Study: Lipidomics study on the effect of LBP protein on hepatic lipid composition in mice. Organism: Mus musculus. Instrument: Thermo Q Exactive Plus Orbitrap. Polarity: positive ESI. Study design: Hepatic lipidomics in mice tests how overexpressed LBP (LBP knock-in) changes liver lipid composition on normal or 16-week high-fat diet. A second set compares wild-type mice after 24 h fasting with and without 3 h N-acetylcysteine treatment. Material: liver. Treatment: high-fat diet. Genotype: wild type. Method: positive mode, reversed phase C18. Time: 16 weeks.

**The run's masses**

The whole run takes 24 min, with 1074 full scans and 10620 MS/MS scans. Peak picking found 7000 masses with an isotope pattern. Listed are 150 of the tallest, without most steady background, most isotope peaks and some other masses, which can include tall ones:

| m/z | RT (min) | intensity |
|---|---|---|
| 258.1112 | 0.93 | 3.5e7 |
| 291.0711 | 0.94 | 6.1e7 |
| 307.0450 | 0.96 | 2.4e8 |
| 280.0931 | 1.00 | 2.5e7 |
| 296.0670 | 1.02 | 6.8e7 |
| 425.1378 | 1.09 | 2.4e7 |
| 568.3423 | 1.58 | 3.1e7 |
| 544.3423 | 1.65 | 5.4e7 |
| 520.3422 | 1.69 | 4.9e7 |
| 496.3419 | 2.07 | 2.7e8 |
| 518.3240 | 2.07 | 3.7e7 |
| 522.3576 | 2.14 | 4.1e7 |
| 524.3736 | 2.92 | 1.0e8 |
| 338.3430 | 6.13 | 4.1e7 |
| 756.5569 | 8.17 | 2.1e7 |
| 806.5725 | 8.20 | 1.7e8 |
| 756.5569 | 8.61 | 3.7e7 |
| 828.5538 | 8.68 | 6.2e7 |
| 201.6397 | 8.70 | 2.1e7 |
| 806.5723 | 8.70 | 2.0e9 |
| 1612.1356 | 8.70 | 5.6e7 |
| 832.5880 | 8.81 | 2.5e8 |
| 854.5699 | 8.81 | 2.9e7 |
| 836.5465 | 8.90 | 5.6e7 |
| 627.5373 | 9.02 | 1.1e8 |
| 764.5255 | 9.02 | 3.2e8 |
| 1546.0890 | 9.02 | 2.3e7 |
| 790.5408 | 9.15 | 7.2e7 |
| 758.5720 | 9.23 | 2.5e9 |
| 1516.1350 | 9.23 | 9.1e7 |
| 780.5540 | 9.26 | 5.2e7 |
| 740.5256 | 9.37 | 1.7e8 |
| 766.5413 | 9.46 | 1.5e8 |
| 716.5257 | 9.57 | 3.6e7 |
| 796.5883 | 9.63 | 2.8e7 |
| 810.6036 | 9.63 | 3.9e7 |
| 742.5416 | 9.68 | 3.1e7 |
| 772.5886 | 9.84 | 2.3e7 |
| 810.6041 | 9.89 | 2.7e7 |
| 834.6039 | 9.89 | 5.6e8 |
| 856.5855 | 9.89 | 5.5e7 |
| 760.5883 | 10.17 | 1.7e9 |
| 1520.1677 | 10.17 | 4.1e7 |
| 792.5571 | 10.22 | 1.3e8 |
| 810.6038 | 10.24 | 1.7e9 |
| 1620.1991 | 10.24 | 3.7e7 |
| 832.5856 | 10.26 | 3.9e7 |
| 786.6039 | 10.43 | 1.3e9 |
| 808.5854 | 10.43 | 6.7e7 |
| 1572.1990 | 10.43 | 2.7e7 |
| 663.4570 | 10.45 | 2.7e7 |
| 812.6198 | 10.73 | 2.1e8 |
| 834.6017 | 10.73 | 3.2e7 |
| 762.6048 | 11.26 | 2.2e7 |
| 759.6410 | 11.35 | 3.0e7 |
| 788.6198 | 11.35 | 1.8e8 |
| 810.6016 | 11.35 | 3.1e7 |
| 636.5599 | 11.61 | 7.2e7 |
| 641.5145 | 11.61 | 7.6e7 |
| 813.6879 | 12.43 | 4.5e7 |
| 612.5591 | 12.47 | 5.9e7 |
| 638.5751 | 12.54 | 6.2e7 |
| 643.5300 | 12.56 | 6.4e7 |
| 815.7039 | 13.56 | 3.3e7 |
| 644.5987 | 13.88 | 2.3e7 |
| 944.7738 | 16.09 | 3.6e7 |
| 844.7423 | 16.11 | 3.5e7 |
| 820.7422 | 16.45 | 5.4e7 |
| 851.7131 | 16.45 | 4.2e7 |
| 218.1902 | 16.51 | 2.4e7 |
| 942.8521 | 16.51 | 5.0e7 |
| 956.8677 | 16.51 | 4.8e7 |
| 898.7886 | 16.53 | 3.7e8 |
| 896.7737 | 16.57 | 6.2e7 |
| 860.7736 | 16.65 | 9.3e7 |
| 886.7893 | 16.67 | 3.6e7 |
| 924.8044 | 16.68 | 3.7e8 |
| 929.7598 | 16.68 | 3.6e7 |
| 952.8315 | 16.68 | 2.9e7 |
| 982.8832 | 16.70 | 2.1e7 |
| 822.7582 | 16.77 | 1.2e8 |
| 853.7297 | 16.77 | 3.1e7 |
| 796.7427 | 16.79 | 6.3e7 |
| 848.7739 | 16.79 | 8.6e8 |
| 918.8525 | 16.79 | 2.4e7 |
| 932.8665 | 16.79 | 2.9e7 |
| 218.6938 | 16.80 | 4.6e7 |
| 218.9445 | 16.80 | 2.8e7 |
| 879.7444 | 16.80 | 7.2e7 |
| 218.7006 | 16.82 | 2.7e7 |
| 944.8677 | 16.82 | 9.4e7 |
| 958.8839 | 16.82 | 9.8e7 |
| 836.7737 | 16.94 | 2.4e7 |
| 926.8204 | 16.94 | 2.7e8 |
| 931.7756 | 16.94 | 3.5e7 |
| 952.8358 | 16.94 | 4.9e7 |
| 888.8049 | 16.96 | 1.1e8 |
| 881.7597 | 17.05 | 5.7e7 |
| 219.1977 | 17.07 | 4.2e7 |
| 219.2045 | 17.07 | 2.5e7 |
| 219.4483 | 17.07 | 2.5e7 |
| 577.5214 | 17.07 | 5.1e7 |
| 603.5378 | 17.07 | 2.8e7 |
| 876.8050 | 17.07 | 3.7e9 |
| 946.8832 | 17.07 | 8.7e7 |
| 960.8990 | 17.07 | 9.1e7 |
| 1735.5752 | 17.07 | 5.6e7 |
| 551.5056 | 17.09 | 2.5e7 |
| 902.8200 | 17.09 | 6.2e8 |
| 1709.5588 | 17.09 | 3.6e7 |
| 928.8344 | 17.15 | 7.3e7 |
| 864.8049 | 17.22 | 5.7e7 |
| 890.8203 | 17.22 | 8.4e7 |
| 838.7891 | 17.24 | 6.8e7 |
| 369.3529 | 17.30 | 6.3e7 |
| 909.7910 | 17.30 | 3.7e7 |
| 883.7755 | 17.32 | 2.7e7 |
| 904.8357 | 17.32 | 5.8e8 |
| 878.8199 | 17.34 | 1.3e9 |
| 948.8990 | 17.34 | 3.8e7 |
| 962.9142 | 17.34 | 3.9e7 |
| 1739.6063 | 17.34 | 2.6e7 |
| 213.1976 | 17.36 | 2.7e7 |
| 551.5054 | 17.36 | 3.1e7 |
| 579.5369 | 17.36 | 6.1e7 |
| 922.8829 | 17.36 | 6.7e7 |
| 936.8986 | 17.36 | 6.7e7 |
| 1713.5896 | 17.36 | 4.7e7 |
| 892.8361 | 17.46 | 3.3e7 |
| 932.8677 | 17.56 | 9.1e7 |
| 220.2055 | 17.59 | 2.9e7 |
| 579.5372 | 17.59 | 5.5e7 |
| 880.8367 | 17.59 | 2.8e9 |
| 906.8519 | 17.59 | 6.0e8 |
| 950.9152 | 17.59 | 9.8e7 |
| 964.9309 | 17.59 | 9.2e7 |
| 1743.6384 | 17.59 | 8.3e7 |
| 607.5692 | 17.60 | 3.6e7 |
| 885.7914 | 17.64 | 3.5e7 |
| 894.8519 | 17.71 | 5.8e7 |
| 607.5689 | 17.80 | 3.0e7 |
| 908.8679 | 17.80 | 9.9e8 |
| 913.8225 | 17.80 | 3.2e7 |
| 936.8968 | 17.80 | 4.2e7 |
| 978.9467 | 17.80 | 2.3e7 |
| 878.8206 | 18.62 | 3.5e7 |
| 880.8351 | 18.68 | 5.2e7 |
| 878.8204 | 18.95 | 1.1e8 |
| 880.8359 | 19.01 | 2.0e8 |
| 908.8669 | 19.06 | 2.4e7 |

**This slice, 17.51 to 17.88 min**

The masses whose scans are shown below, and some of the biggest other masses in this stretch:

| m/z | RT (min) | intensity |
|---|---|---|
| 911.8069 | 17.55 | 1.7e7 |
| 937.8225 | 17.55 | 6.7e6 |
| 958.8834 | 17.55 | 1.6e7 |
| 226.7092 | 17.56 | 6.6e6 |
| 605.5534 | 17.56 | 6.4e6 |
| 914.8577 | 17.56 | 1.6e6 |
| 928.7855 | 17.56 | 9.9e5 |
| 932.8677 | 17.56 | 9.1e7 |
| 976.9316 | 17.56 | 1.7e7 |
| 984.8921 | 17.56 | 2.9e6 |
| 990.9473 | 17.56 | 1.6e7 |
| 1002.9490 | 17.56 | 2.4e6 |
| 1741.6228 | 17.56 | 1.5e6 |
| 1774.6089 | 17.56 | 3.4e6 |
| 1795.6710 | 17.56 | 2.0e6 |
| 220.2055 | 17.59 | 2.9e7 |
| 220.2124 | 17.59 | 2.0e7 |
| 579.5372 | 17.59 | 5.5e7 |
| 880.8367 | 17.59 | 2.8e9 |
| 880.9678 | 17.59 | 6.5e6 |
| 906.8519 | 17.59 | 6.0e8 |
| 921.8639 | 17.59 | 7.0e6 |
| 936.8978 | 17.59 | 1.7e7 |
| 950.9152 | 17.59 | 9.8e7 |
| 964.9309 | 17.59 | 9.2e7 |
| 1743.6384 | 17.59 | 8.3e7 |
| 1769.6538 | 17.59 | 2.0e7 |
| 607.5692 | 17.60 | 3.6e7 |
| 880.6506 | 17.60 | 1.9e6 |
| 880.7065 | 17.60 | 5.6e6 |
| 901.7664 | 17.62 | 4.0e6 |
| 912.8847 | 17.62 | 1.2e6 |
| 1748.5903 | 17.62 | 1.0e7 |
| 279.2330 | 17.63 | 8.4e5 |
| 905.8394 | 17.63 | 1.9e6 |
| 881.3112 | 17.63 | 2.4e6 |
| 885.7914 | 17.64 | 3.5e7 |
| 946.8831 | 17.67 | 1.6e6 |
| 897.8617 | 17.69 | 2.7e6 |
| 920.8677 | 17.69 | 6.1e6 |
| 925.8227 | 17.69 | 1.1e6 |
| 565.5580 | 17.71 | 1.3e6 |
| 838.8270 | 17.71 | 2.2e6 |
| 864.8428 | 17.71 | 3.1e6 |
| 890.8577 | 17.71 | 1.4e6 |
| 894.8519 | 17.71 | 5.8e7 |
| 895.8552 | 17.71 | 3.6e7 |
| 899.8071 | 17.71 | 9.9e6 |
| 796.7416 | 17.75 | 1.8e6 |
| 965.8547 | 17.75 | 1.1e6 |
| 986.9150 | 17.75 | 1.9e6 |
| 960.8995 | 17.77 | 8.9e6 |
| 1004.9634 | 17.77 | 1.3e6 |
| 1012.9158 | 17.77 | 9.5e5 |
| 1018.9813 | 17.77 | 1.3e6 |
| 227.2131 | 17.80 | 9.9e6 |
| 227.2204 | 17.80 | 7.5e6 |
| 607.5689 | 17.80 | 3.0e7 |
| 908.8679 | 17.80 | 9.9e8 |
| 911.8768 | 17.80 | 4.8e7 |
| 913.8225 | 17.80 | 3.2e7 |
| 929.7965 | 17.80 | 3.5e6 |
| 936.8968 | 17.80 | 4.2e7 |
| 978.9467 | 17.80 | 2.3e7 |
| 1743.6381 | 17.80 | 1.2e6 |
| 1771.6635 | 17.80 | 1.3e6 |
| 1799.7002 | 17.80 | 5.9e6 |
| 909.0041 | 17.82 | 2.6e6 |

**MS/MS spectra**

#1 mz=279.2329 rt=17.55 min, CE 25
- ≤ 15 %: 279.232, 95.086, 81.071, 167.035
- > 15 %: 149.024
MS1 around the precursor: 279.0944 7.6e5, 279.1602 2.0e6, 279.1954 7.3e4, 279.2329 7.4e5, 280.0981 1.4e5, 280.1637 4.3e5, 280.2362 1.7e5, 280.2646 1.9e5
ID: The ion is C18H31O2+. This scan alone may not settle the call. Much of the strong signal is not assigned to this ion. The spectrum may be mixed.

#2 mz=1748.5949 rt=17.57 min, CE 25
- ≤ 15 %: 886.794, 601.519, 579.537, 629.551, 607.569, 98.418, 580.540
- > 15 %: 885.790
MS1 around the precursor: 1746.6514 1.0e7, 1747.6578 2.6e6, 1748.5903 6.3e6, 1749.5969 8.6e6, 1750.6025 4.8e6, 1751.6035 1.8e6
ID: Tentative composition C110H212NaO12+. This ion alone may not settle the call. Much of the strong signal is not assigned to this ion.

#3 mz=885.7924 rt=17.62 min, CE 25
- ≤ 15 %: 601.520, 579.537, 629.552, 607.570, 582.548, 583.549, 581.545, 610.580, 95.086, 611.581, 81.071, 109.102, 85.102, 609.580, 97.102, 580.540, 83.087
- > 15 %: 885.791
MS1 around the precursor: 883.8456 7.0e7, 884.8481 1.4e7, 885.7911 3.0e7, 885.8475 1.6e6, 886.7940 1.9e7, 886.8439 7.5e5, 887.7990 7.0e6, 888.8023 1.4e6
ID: Tentative composition C55H106NaO6+.
Peak assignments:
  885.791: C55H106NaO6+ (precursor)
  629.552: C39H74NaO4+
  601.520: C37H70NaO4+
  583.549: C38H72NaO2+
  579.537: C35H72NaO4+
  109.102: C8H13+
  97.102: C7H13+
  95.086: C7H11+
  85.102: C6H13+
  83.087: C6H11+
  81.071: C6H9+

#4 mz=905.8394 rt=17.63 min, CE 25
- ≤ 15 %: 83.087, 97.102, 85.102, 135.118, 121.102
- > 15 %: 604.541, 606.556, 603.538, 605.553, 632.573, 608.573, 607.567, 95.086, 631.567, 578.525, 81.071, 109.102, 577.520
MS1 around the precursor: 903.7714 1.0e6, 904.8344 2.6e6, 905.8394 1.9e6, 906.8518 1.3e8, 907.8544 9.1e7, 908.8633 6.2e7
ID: The ion is C57H110NO6+. What was isolated is the M+1 isotope of that ion.

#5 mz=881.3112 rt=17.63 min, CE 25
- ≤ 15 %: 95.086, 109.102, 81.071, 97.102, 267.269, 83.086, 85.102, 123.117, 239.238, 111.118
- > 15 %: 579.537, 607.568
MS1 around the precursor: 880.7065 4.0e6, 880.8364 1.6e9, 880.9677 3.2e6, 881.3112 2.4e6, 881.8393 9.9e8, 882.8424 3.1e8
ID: Low-mass fragments fit 109.102 C8H13+, 95.086 C7H11+. Formula: undetermined. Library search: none. The spectrum may be mixed.

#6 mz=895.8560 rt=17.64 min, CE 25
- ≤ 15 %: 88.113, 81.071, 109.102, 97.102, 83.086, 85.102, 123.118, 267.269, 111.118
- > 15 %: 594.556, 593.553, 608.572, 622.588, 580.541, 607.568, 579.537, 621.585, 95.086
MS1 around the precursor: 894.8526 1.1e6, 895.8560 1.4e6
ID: The ion is C56H112NO6+. What was isolated is the M+1 isotope of that ion.

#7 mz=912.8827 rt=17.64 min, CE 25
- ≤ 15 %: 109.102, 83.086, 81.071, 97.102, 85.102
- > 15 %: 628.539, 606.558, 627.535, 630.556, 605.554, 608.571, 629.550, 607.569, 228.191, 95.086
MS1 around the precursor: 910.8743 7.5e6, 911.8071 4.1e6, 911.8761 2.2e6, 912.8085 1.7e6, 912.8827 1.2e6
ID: Low-mass fragments fit 109.102 C8H13+, 97.102 C7H13+, 95.086 C7H11+, 85.102 C6H13+, 83.086 C6H11+, 81.071 C6H9+. Formula: undetermined. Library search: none. The spectrum may be mixed.

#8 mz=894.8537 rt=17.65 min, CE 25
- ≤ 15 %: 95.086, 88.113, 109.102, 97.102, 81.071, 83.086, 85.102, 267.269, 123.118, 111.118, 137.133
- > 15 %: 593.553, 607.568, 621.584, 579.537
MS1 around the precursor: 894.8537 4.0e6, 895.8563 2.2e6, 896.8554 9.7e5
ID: [M+NH4]+ of TG 53:0, C56H108O6 (rule-based lipid annotation).
Peak assignments:
  123.118: C9H15+
  109.102: C8H13+
  97.102: C7H13+
  95.086: C7H11+
  88.113: C5H14N+
  85.102: C6H13+
  83.086: C6H11+
  81.071: C6H9+

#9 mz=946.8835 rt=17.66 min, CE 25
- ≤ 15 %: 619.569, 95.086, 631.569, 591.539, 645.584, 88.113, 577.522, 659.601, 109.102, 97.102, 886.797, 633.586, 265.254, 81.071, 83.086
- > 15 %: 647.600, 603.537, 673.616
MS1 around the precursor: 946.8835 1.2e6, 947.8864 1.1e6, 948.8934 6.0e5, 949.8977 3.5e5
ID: The ion is C60H116NO6+.

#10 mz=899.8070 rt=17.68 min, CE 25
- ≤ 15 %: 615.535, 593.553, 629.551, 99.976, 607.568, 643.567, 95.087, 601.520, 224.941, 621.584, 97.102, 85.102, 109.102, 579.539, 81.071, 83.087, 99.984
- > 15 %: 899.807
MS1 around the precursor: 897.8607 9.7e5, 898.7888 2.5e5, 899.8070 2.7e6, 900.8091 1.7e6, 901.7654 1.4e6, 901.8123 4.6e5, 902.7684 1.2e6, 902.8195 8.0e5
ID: Comes out with scan 8, and the two masses fit one molecule, C56H108O6, as [M+NH4]+ there and [M+Na]+ here. That would make the ion C56H108NaO6+.
Peak assignments:
  899.807: C56H108NaO6+ (precursor)
  643.567: C40H76NaO4+
  621.584: C38H78NaO4+
  615.535: C38H72NaO4+
  607.568: C37H76NaO4+
  601.520: C37H70NaO4+
  109.102: C8H13+
  97.102: C7H13+
  95.087: C7H11+
  85.102: C6H13+
  83.087: C6H11+
  81.071: C6H9+

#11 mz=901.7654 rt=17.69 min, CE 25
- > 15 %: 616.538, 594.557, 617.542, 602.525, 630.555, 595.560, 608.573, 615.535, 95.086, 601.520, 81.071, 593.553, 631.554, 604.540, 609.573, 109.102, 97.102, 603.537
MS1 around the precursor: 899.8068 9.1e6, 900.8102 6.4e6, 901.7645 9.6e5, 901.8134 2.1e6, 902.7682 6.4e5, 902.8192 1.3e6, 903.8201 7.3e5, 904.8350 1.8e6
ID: Appears at about the same time as scan 3, and the two masses fit one molecule, C55H106O6, as [M+Na]+ there and [M+K]+ here. That would make the ion C55H106KO6+.

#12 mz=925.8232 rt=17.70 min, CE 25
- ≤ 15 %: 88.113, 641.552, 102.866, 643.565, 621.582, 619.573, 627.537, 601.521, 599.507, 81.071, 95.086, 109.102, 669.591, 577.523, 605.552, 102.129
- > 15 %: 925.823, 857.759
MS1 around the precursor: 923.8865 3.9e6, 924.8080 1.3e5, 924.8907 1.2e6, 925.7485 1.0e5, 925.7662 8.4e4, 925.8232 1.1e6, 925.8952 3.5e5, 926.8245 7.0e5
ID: Tentative composition C58H110NaO6+. This ion alone may not settle the call.

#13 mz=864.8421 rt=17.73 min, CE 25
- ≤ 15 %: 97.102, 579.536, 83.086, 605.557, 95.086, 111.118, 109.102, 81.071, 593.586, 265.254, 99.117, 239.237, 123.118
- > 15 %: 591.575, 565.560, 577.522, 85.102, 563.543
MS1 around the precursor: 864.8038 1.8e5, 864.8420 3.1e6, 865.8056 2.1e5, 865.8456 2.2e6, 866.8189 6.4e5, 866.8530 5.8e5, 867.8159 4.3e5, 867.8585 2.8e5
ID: Ion C55H110NO5+, likely [M+NH4]+ of C55H106O5; structure open.
Peak assignments:
  591.575: C39H75O3+
  565.560: C37H73O3+
  563.543: C37H71O3+
  123.118: C9H15+
  111.118: C8H15+
  109.102: C8H13+
  99.117: C7H15+
  97.102: C7H13+
  95.086: C7H11+
  85.102: C6H13+
  83.086: C6H11+
  81.071: C6H9+

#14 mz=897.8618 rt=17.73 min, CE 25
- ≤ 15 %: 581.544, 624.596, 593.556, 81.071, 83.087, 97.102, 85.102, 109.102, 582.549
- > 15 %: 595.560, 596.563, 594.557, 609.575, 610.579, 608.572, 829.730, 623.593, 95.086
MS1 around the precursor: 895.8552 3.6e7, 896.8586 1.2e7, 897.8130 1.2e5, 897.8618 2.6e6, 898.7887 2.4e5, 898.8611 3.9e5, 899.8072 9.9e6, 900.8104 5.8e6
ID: The ion is C55H113N2O6+. This ion alone may not settle the call.

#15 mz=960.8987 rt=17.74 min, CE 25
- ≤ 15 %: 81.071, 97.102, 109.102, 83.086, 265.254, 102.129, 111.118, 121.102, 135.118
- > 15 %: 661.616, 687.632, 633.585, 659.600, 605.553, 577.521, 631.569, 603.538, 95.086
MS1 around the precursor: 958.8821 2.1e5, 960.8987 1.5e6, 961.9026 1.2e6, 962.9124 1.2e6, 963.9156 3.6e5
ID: Lipid: TG 58:2 (C61H114O6, [M+NH4]+).
Peak assignments:
  687.632: C45H83O4+
  661.616: C43H81O4+
  633.585: C41H77O4+
  631.569: C41H75O4+
  605.553: C39H73O4+
  603.538: C39H71O4+
  135.118: C10H15+
  121.102: C9H13+
  111.118: C8H15+
  109.102: C8H13+
  102.129: C6H16N+
  97.102: C7H13+
  95.086: C7H11+
  83.086: C6H11+
  81.071: C6H9+

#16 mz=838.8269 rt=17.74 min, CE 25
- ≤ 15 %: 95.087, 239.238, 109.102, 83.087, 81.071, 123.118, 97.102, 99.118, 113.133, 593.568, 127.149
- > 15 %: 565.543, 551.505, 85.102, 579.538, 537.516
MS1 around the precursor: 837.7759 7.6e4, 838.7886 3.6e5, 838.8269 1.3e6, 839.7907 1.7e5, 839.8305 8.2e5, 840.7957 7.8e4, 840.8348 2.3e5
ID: Tentative composition C53H108NO5+.

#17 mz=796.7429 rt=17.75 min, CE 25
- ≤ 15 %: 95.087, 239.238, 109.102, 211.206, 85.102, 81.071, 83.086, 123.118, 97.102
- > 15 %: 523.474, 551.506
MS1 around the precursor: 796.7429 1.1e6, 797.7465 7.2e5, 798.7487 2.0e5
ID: Lipid: TG 46:0 (C49H94O6, [M+NH4]+).
Peak assignments:
  109.102: C8H13+
  95.087: C7H11+
  85.102: C6H13+
  81.071: C6H9+

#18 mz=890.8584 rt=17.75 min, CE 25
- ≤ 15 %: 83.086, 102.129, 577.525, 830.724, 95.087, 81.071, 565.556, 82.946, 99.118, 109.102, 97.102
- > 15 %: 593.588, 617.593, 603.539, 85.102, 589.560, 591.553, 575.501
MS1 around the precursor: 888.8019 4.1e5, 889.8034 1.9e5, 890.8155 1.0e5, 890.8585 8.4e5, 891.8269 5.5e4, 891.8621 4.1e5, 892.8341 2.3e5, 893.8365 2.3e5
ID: The ion is C57H112NO5+.

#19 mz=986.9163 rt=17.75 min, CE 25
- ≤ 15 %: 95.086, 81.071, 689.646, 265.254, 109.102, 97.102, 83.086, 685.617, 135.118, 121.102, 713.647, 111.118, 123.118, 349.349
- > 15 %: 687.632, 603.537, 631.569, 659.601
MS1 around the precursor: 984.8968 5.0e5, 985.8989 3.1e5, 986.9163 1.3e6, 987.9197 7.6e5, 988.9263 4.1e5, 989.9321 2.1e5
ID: Ion C63H120NO6+, likely [M+NH4]+ of C63H116O6; structure open.
Peak assignments:
  687.632: C45H83O4+
  685.617: C45H81O4+
  659.601: C43H79O4+
  349.349: C24H45O+
  265.254: C18H33O+
  135.118: C10H15+
  123.118: C9H15+
  121.102: C9H13+
  111.118: C8H15+
  109.102: C8H13+
  97.102: C7H13+
  95.086: C7H11+
  83.086: C6H11+
  81.071: C6H9+

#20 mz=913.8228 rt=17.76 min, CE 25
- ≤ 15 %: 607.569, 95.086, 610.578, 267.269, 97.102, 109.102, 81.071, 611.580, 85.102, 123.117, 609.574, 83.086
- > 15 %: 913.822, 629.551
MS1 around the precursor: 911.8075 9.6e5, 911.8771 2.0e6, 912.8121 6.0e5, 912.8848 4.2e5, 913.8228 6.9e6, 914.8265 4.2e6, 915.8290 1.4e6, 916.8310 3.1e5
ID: Tentative composition C57H110NaO6+.
Peak assignments:
  913.822: C57H110NaO6+ (precursor)
  629.551: C39H74NaO4+
  611.580: C40H76NaO2+
  109.102: C8H13+
  97.102: C7H13+
  95.086: C7H11+
  85.102: C6H13+
  81.071: C6H9+

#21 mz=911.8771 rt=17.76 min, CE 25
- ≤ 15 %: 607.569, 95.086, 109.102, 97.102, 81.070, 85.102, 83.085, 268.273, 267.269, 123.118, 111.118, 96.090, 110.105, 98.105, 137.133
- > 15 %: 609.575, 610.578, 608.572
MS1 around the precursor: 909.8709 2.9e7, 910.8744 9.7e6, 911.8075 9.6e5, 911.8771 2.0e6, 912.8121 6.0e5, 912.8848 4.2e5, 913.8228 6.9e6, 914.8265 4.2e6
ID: The ion is C56H115N2O6+. This ion alone may not settle the call.

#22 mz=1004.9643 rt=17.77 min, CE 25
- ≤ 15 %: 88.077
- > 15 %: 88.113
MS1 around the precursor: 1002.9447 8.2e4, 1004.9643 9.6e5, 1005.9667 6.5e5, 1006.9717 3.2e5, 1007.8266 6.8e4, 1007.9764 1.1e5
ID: Tentative composition C64H126NO6+. This scan alone may not settle the call.

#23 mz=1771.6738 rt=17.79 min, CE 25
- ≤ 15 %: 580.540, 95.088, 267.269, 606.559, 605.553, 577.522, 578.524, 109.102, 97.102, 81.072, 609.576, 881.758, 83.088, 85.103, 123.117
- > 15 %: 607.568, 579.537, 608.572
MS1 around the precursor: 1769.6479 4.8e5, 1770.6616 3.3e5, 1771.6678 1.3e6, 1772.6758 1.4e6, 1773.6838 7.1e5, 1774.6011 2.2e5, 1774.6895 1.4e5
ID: Tentative composition C112H220NO12+. This ion alone may not settle the call. Much of the strong signal is not assigned to this ion.

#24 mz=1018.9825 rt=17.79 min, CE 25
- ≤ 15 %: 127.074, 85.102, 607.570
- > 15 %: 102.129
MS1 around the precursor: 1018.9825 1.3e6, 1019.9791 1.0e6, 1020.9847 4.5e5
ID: Tentative composition C65H128NO6+. Likely class: Glycerolipids. This scan alone may not settle the call.

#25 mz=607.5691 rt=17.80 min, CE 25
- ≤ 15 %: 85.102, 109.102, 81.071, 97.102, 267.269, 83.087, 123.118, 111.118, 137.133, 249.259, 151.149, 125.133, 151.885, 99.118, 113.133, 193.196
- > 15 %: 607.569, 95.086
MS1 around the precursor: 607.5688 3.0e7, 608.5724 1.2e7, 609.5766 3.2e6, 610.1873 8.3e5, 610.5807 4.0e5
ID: Comes out with scan 20, whose fragments include this mass, so it may be a piece broken off in the ion source. Going by this scan only: The ion is C39H75O4+.
Peak assignments:
  607.569: C39H75O4+ (precursor)
  151.149: C11H19+
  137.133: C10H17+
  125.133: C9H17+
  123.118: C9H15+
  113.133: C8H17+
  111.118: C8H15+
  109.102: C8H13+
  99.118: C7H15+
  97.102: C7H13+
  95.086: C7H11+
  85.102: C6H13+
  83.087: C6H11+
  81.071: C6H9+

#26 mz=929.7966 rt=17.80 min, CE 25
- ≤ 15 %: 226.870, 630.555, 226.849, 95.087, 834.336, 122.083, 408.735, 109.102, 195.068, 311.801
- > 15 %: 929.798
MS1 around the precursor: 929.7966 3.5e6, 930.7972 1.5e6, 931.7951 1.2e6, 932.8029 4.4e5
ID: Appears at about the same time as scan 20, and together they fit one molecule, C57H110O6, as [M+Na]+ there and [M+K]+ here. The ion is then C57H110KO6+.

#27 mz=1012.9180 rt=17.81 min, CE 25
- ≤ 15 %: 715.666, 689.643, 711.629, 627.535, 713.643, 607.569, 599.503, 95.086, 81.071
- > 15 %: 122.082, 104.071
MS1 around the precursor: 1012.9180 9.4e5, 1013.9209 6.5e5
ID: Low-mass fragments fit 122.082 C4H12NO3+, 104.071 C4H10NO2+. Formula: undetermined. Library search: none.

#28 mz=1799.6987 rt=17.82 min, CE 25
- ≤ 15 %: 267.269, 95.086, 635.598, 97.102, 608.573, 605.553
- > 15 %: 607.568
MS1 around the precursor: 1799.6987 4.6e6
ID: The ion is C114H224NO12+. This ion alone may not settle the call. Much of the strong signal is not assigned to this ion.

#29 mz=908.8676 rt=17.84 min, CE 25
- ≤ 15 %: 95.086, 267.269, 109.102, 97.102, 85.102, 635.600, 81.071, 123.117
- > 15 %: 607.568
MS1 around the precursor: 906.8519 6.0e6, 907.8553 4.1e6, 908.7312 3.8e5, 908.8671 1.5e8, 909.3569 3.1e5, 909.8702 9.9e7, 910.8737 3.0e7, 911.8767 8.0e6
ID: Comes out with scan 20, and the two masses fit one molecule, C57H110O6, as [M+Na]+ there and [M+NH4]+ here. Lipid: TG 54:0 (C57H110O6, [M+NH4]+).
Peak assignments:
  95.086: C7H11+

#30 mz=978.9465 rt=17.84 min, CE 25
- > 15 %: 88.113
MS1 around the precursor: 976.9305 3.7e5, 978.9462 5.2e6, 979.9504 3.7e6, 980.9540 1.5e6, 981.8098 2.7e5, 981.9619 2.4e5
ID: The ion is C62H124NO6+.

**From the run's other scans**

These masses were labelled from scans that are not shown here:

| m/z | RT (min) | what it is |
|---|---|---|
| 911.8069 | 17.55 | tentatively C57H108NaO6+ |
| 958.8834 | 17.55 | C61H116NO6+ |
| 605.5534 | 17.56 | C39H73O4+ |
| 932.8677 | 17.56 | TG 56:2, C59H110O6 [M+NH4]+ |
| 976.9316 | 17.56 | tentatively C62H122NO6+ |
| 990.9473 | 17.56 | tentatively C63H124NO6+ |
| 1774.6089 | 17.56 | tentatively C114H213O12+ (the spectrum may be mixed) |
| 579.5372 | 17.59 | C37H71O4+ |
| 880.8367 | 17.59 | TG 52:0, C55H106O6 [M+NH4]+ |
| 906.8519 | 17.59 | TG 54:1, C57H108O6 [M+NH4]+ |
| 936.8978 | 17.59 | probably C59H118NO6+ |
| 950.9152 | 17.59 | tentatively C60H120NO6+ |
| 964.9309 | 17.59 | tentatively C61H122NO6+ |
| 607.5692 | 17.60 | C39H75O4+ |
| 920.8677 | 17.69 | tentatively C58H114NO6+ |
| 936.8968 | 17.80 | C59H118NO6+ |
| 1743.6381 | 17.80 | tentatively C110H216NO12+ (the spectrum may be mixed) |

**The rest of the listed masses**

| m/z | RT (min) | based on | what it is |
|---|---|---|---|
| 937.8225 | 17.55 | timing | probably [M+Na]+ of the molecule that gives 932.8677 (TG 56:2) |
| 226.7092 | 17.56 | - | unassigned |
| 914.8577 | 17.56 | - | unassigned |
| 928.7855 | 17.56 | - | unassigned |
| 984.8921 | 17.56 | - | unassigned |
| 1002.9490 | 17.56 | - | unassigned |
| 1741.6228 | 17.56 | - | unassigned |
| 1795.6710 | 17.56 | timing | probably [2M+NH4]+ of the molecule that gives 906.8519 (TG 54:1) |
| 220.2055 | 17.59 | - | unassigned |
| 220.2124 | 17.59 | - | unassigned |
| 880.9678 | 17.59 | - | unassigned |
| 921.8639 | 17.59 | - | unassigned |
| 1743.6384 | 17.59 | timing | probably [2M+NH4]+ of the molecule that gives 880.8367 (TG 52:0) |
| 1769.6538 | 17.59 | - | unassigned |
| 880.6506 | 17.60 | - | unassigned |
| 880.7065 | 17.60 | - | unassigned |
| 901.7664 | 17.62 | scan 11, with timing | probably [M+K]+ of the molecule that gives 885.7914 (tentatively C55H106O6) |
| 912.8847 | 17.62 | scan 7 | unassigned |
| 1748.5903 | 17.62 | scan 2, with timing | probably [2M+Na]+ of the molecule that gives 885.7914 (tentatively C55H106O6) |
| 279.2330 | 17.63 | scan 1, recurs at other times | probably C18H31O2+ (the spectrum may be mixed) (perhaps background, or a peak's tail) |
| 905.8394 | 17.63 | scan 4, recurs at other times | perhaps an isotope peak of C57H110NO6+ (perhaps background, or a peak's tail) |
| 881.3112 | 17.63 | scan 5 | unassigned |
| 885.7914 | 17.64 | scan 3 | tentatively C55H106NaO6+, which with 901.7664 and 1748.5903 fits [M+Na]+ of C55H106O6 |
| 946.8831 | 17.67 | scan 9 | probably C60H116NO6+ |
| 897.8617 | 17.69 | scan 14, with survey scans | probably an isotope peak of 894.8519, and not the ion that its scan alone suggests |
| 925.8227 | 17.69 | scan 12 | tentatively C58H110NaO6+ |
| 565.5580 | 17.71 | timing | probably an in-source fragment of the molecule that gives 864.8428 (C55H106O5) |
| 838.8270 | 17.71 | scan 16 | tentatively C53H108NO5+ |
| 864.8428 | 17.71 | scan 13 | probably C55H106O5 [M+NH4]+ |
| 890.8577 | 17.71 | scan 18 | probably C57H112NO5+ |
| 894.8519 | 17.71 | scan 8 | TG 53:0, C56H108O6 [M+NH4]+ |
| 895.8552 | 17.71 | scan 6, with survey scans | probably an isotope peak of 894.8519 |
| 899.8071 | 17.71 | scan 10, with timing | probably [M+Na]+ of the molecule that gives 894.8519 (TG 53:0) |
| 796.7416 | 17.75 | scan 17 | TG 46:0, C49H94O6 [M+NH4]+ |
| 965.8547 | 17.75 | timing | probably [M+Na]+ of the molecule that gives 960.8995 (TG 58:2) |
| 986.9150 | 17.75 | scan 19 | probably C63H116O6 [M+NH4]+ |
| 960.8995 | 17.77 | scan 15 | TG 58:2, C61H114O6 [M+NH4]+ |
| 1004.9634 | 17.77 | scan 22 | tentatively C64H126NO6+ |
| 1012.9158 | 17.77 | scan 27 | unassigned |
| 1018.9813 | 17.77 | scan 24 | tentatively C65H128NO6+ |
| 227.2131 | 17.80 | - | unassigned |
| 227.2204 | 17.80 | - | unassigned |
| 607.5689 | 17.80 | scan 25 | C39H75O4+ |
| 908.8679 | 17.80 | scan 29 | TG 54:0, C57H110O6 [M+NH4]+ |
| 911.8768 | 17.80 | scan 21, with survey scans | probably an isotope peak of 908.8679, and not the ion that its scan alone suggests |
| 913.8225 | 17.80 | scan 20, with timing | probably [M+Na]+ of the molecule that gives 908.8679 (TG 54:0) |
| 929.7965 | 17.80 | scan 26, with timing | probably [M+K]+ of the molecule that gives 908.8679 (TG 54:0) |
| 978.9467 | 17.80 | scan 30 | C62H124NO6+ |
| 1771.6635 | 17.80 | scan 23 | tentatively C112H220NO12+ (the spectrum may be mixed) |
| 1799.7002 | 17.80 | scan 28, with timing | probably [2M+NH4]+ of the molecule that gives 908.8679 (TG 54:0) |
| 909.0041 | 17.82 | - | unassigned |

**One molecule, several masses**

- At 17.56 min, 2 masses probably come from one molecule, TG 56:2 (C59H110O6): 932.8677 [M+NH4]+ and 937.8225 [M+Na]+.
- At 17.59 min, 2 masses probably come from one molecule, TG 52:0 (C55H106O6): 880.8367 [M+NH4]+ and 1743.6384 [2M+NH4]+.
- At 17.59 min, 2 masses probably come from one molecule, TG 54:1 (C57H108O6): 906.8519 [M+NH4]+ and 1795.6710 [2M+NH4]+.
- At 17.64 min, 3 masses probably come from one molecule, C55H106O6: 885.7914 [M+Na]+, 901.7664 [M+K]+ and 1748.5903 [2M+Na]+.
- At 17.71 min, 2 masses probably come from one molecule, TG 53:0 (C56H108O6): 894.8519 [M+NH4]+ and 899.8071 [M+Na]+.
- At 17.71 min, 2 masses probably come from one molecule, C55H106O5: 864.8428 [M+NH4]+ and 565.5580 fragment.
- At 17.77 min, 2 masses probably come from one molecule, TG 58:2 (C61H114O6): 960.8995 [M+NH4]+ and 965.8547 [M+Na]+.
- At 17.80 min, 4 masses probably come from one molecule, TG 54:0 (C57H110O6): 908.8679 [M+NH4]+, 913.8225 [M+Na]+, 929.7965 [M+K]+ and 1799.7002 [2M+NH4]+.